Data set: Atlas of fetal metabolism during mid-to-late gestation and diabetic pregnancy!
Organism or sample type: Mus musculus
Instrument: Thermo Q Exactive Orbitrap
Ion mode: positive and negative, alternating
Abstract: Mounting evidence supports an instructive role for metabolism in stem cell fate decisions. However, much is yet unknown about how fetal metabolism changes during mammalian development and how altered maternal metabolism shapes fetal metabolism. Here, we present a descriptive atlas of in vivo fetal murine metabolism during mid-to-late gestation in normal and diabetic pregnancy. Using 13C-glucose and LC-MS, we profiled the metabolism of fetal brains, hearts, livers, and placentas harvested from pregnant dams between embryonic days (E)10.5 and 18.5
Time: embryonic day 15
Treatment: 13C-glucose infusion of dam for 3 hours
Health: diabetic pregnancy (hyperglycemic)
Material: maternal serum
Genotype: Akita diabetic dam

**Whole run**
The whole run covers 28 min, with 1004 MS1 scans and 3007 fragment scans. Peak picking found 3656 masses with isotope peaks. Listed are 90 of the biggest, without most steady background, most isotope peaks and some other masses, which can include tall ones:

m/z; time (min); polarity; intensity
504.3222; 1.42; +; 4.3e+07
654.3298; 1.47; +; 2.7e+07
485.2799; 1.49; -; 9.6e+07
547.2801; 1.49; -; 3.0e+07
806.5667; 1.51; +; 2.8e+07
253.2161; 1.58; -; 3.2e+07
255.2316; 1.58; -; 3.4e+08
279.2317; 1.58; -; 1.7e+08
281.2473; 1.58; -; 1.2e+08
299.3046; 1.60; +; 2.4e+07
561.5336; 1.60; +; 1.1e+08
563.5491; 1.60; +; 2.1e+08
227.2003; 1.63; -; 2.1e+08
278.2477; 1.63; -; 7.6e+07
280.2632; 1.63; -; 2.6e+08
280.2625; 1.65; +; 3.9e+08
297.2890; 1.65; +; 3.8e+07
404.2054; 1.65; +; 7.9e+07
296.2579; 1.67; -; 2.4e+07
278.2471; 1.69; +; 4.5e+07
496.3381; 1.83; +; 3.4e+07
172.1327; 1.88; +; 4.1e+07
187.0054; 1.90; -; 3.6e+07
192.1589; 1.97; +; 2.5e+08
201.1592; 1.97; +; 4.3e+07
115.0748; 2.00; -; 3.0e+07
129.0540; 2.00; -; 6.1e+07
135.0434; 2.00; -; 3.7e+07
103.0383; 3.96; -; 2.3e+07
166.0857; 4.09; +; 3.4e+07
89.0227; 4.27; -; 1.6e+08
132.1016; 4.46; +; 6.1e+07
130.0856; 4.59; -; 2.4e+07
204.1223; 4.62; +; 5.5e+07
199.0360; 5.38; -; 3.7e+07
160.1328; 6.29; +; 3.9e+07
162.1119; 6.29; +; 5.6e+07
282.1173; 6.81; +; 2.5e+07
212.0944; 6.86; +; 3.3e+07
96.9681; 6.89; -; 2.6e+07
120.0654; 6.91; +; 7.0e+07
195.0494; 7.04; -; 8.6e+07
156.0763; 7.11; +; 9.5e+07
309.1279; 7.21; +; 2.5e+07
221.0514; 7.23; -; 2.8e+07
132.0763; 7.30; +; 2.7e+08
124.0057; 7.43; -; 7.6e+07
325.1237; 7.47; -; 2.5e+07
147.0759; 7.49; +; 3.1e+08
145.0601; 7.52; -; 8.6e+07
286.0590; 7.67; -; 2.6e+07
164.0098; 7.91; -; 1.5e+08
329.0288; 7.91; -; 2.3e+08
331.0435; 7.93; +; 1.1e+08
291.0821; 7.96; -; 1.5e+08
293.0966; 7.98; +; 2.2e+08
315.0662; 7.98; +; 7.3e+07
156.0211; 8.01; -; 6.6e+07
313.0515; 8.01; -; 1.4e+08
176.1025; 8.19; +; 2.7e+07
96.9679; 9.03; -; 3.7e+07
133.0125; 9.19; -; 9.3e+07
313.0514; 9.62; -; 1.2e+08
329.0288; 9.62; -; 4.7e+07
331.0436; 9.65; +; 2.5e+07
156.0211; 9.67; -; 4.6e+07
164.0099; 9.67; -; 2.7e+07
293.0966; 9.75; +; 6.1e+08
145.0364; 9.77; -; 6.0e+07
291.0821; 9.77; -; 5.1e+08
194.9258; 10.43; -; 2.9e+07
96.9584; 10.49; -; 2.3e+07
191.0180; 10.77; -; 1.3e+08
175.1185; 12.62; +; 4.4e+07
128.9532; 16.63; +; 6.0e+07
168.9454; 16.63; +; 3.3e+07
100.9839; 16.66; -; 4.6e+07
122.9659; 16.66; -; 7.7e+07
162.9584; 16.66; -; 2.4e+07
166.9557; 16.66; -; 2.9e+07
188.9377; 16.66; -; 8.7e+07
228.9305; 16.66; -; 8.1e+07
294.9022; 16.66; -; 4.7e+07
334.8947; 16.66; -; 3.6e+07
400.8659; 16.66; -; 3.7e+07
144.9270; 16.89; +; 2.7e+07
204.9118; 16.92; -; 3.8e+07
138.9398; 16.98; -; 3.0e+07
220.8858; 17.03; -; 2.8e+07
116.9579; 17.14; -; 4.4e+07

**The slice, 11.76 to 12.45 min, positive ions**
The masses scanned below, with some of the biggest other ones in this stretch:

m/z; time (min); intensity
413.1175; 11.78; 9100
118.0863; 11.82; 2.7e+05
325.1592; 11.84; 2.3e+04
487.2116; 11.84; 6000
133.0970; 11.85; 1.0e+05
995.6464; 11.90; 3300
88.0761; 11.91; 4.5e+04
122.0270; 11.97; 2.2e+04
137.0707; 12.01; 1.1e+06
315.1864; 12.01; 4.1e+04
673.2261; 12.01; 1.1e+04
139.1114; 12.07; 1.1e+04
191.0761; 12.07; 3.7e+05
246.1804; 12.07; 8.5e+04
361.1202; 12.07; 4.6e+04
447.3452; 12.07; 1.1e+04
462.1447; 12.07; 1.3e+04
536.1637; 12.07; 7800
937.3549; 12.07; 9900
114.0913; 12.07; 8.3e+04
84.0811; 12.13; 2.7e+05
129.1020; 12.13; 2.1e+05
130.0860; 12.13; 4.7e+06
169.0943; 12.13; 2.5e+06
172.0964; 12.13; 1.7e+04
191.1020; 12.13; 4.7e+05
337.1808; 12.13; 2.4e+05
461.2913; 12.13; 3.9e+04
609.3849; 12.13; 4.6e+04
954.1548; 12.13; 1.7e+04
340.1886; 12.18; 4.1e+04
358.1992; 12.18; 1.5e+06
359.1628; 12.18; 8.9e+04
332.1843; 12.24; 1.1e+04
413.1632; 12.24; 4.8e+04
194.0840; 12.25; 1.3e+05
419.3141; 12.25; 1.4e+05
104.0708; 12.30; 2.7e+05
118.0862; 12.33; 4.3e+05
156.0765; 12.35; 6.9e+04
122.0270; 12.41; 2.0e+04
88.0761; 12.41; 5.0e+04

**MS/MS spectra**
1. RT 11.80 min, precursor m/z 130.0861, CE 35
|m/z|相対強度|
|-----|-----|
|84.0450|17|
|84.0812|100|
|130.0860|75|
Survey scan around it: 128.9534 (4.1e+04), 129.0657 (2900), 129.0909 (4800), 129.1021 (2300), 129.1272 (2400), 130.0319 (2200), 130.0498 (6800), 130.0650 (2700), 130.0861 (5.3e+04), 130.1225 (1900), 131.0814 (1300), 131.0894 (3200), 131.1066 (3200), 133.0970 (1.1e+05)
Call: C6H12NO2+; most likely C6H11NO2 as [M+H]+. No structure assigned. Class: Carboxylic acids and derivatives.
Chance of each structure for C6H11NO2 [M+H]+:
10% cycloleucine, NC1(C(=O)O)CCCC1
90% none of these
Fragment ions:
130.0860 = C6H12NO2+ (precursor)
84.0812 = C5H10N+ loss of CH2O2
84.0450 = C4H6NO+ loss of C2H6O

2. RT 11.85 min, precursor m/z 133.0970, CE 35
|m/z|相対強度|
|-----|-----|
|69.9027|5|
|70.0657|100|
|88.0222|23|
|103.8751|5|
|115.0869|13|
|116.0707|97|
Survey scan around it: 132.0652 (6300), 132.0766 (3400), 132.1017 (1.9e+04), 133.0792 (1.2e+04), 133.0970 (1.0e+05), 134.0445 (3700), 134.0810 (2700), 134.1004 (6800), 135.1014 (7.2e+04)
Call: Likely Ornithine, NCCCC(N)C(=O)O (C5H12N2O2, [M+H]+). Class: Carboxylic acids and derivatives.
Chance of each structure for C5H12N2O2 [M+H]+:
82% Ornithine, NCCCC(N)C(=O)O
18% none of these
Fragment ions:
116.0707 = C5H10NO2+ loss of NH3
115.0869 = C5H11N2O+ loss of H2O
70.0657 = C4H8N+ loss of CH5NO2

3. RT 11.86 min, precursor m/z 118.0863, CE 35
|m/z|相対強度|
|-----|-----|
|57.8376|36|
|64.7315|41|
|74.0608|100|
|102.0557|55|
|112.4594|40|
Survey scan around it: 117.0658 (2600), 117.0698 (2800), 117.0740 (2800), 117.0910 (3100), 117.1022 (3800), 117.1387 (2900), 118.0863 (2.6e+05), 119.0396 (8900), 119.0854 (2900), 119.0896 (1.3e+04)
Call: The ion is C5H12NO2+.
Fragment ions:
102.0557 = C4H8NO2+ loss of CH4
74.0608 = C3H8NO+ loss of C2H4O

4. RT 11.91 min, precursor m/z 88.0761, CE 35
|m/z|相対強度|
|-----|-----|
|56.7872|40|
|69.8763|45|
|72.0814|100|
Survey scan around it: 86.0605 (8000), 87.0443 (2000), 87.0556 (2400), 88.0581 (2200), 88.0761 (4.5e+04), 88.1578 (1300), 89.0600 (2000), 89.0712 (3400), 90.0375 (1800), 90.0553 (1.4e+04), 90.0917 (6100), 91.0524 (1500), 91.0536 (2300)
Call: The ion is C4H10NO+. This scan alone may not settle the call.

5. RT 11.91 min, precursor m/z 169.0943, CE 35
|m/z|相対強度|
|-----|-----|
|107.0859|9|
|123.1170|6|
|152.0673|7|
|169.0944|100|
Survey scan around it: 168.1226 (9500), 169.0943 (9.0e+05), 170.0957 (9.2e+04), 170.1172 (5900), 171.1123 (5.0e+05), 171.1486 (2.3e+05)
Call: The ion is C6H14N2NaO2+. This scan alone may not settle the call.

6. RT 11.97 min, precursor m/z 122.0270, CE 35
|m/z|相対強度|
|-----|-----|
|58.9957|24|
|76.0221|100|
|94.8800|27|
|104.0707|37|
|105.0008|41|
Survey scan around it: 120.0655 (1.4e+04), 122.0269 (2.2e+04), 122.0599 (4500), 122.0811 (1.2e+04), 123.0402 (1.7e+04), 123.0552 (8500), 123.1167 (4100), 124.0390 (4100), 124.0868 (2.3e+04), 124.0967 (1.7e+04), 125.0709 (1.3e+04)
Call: Tentatively Cysteine, NC(CS)C(=O)O or a related isomer (C3H7NO2S, [M+H]+). Class: Carboxylic acids and derivatives.
Chance of each structure for C3H7NO2S [M+H]+:
39% Cysteine, NC(CS)C(=O)O
3% 2-(sulfanylamino)propanoic acid, CC(NS)C(=O)O
58% none of these
Fragment ions:
105.0008 = C3H5O2S+ loss of NH3
76.0221 = C2H6NS+ loss of CH2O2
58.9957 = C2H3S+ loss of CH5NO2

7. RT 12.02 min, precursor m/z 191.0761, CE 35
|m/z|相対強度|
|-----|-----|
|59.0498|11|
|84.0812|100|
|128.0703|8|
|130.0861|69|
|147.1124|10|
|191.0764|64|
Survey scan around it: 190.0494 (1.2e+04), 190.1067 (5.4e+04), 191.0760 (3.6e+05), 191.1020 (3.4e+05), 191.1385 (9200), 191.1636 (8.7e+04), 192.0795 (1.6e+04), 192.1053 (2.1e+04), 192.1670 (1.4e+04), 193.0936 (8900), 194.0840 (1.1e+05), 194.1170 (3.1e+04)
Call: Low-mass fragments fit 59.0498 C3H7O+. The spectrum may be mixed.

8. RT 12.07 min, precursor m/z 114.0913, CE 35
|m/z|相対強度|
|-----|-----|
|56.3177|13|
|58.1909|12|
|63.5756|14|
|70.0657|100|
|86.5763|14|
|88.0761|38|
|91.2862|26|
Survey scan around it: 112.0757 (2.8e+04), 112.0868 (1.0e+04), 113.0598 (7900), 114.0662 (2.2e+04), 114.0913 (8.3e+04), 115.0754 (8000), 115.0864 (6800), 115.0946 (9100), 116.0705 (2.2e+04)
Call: C6H12NO+; most likely C6H11NO as [M+H]+. No structure assigned.
Chance of each structure for C6H13NO2 [M+H-H2O]+:
16% 4-(2-Hydroxyethyl)morpholine, OCCN1CCOCC1
84% none of these
Fragment ions:
88.0761 = C4H10NO+ loss of C2H2
70.0657 = C4H8N+ loss of C2H4O

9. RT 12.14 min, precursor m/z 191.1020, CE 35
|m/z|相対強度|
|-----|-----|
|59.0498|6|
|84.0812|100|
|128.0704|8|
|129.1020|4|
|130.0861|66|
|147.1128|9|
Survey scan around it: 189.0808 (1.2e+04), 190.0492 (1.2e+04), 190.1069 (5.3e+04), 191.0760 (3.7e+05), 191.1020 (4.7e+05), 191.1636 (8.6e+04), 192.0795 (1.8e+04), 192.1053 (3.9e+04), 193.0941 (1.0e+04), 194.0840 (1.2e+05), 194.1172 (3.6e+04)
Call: The ion is C7H15N2O4+. Class: Carboxylic acids and derivatives.
Chance of each structure for C7H14N2O4 [M+H]+:
24% 6-amino-2-(carboxyamino)hexanoic acid, NCCCCC(NC(=O)O)C(=O)O
13% Lysine Nz-Carboxylic Acid, NC(CCCCNC(=O)O)C(=O)O
63% none of these
Fragment ions:
147.1128 = C6H15N2O2+ loss of CO2
130.0861 = C6H12NO2+ loss of CH3NO2
129.1020 = C6H13N2O+ loss of CH2O3
128.0704 = C6H10NO2+ loss of CH5NO2
84.0812 = C5H10N+ loss of C2H5NO4
59.0498 = C3H7O+ loss of C4H8N2O3

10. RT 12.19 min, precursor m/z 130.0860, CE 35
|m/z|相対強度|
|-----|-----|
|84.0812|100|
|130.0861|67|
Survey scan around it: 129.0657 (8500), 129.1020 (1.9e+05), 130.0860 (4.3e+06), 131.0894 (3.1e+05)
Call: C6H12NO2+; most likely C6H11NO2 as [M+H]+. No structure assigned.
Fragment ions:
130.0861 = C6H12NO2+ (precursor)
84.0812 = C5H10N+ loss of CH2O2

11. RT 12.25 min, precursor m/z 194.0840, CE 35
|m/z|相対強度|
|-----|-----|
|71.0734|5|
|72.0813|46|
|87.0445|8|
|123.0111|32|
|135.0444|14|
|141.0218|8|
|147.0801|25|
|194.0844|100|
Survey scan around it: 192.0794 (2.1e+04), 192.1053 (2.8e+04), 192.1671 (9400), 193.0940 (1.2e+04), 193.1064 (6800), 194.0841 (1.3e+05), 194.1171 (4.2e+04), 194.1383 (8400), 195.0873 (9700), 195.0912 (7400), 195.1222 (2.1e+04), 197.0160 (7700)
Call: Tentative composition C7H16NO3S+.
Fragment ions:
194.0844 = C7H16NO3S+ (precursor)
123.0111 = C3H7O3S+ loss of C4H9N
87.0445 = C4H7O2+ loss of C3H9NOS
72.0813 = C4H10N+ loss of C3H6O3S

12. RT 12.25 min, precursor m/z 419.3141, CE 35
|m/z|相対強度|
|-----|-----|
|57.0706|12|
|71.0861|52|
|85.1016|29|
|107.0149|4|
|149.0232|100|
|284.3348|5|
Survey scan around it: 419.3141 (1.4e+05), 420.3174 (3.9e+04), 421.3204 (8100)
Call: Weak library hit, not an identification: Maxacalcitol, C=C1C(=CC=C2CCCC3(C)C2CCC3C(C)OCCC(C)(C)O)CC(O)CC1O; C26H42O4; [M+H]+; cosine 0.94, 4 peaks. Formula candidates: C26H43O4+, score 0.89. Under C26H43O4+: assigned product ions: 149.0232 C8H5O3+, 85.1016 C6H13+, 71.0861 C5H11+, 57.0706 C4H9+.

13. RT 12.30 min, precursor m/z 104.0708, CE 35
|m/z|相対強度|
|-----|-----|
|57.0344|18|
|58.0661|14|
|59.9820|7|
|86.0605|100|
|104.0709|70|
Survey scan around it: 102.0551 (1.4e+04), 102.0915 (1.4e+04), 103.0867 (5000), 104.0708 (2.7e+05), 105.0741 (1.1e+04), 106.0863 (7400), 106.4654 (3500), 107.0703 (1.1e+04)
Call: [M+H]+ of C4H9NO2; best candidate, uncertain: 3-aminoisobutanoic acid, CC(CN)C(=O)O.
Chance of each structure for C4H9NO2 [M+H]+:
62% 3-aminoisobutanoic acid, CC(CN)C(=O)O
38% none of these
Fragment ions:
104.0709 = C4H10NO2+ (precursor)
86.0605 = C4H8NO+ loss of H2O
58.0661 = C3H8N+ loss of CH2O2
57.0344 = C3H5O+ loss of CH5NO

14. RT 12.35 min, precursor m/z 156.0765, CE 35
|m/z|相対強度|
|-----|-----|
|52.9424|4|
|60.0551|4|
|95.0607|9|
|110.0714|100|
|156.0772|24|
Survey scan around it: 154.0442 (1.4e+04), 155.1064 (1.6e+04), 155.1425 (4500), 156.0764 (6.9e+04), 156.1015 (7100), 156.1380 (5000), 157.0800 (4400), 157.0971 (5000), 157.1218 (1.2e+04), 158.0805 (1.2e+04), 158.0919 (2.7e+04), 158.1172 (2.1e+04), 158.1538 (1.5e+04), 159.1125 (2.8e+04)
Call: C6H10N3O2+; most likely C6H9N3O2 as [M+H]+. No structure assigned.
Chance of each structure for C6H9N3O2 [M+H]+:
38% histidine, NC(Cc1c[nH]cn1)C(=O)O
4% Cc1ncc(N)n1CC(=O)O (in silico)
3% 3-(1-Pyrazolyl)-alanine, NC(Cn1cccn1)C(=O)O
55% none of these
Fragment ions:
156.0772 = C6H10N3O2+ (precursor)
110.0714 = C5H8N3+ loss of CH2O2
95.0607 = C5H7N2+ loss of CH3NO2

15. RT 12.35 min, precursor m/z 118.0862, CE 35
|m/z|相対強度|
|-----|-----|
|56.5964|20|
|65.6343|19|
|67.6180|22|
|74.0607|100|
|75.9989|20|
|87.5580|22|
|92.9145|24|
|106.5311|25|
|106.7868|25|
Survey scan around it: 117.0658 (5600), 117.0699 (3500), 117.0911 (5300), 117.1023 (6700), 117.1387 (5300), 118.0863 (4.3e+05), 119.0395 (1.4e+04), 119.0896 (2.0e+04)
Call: The ion is C5H12NO2+. Much of the strong signal is not assigned to this ion.

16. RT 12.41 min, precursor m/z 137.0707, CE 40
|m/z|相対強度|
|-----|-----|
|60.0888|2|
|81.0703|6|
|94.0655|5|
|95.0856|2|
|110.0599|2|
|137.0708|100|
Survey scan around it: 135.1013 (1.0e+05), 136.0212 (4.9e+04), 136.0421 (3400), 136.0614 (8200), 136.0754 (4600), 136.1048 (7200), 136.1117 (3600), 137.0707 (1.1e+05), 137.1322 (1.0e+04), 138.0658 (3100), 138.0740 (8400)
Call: [M]+ of C7H9N2O; best candidate, uncertain: 1-Methylnicotinamide, C[n+]1cccc(C(N)=O)c1. Class: Pyridines and derivatives.
Chance of each structure for C7H9N2O [M]+:
58% 1-Methylnicotinamide, C[n+]1cccc(C(N)=O)c1
42% none of these
Fragment ions:
137.0708 = C7H9N2O+ (precursor)
110.0599 = C6H8NO+ loss of HCN
94.0655 = C6H8N+ loss of HNCO
81.0703 = C6H9+ loss of CN2O

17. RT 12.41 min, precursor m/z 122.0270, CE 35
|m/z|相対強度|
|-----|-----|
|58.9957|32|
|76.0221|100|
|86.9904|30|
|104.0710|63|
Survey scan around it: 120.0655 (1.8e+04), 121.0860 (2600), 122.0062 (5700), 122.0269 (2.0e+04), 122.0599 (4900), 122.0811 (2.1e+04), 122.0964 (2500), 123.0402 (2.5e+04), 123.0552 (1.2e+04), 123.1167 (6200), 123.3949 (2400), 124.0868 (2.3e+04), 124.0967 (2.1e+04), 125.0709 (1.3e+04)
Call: Tentatively Cysteine, NC(CS)C(=O)O or a related isomer (C3H7NO2S, [M+H]+). Class: Carboxylic acids and derivatives. The spectrum may be mixed.
Chance of each structure for C3H7NO2S [M+H]+:
40% Cysteine, NC(CS)C(=O)O
60% none of these
Fragment ions:
86.9904 = C3H3OS+ loss of H2O + NH3
76.0221 = C2H6NS+ loss of CH2O2
58.9957 = C2H3S+ loss of CH5NO2

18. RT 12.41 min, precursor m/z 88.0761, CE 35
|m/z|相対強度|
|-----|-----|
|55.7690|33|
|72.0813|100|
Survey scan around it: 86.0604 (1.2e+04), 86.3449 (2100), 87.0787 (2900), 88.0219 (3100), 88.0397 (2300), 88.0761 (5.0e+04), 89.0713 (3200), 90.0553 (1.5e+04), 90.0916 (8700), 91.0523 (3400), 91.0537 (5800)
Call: The ion is C4H10NO+. This scan alone may not settle the call.

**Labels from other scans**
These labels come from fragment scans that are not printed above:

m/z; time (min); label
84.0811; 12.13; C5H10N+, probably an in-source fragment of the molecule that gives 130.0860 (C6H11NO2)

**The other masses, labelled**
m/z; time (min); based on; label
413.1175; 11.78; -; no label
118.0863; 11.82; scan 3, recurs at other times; C5H12NO2+ (perhaps background, or a peak's tail)
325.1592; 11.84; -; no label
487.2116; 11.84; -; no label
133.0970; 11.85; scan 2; likely Ornithine, C5H12N2O2 [M+H]+
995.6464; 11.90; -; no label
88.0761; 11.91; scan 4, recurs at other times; probably C4H10NO+ (perhaps background, or a peak's tail)
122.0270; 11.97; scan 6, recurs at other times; tentatively Cysteine or an isomer, C3H7NO2S [M+H]+ (perhaps background, or a peak's tail)
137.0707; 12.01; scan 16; tentatively 1-Methylnicotinamide, C7H9N2O [M]+
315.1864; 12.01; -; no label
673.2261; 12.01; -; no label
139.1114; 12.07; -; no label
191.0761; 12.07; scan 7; no label
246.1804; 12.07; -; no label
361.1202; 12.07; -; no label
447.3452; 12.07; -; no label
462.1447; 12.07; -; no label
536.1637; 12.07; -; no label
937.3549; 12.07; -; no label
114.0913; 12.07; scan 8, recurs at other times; probably C6H11NO [M+H]+ (perhaps background, or a peak's tail)
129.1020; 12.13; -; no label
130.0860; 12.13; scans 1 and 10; probably C6H11NO2 [M+H]+
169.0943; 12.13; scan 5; probably C6H14N2NaO2+
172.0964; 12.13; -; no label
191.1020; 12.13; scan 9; C7H15N2O4+
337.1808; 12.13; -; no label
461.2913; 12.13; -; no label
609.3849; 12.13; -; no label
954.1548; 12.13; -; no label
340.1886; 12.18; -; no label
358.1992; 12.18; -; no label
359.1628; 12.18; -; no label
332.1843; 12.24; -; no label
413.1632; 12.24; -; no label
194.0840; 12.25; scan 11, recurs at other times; tentatively C7H16NO3S+ (perhaps background, or a peak's tail)
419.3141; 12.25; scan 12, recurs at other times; no label (perhaps background, or a peak's tail)
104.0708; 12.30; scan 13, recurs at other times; tentatively 3-aminoisobutanoic acid, C4H9NO2 [M+H]+ (perhaps background, or a peak's tail)
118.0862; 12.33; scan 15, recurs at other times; probably C5H12NO2+ (the spectrum may be mixed) (perhaps background, or a peak's tail)
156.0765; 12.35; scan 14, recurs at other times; probably C6H9N3O2 [M+H]+ (perhaps background, or a peak's tail)
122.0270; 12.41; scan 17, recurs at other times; tentatively Cysteine or an isomer, C3H7NO2S [M+H]+ (the spectrum may be mixed) (perhaps background, or a peak's tail)
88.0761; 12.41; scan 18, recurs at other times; probably C4H10NO+ (perhaps background, or a peak's tail)

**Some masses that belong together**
- At 12.13 min, 2 masses probably come from one molecule, C6H11NO2: 130.0860 [M+H]+ and 84.0811 fragment.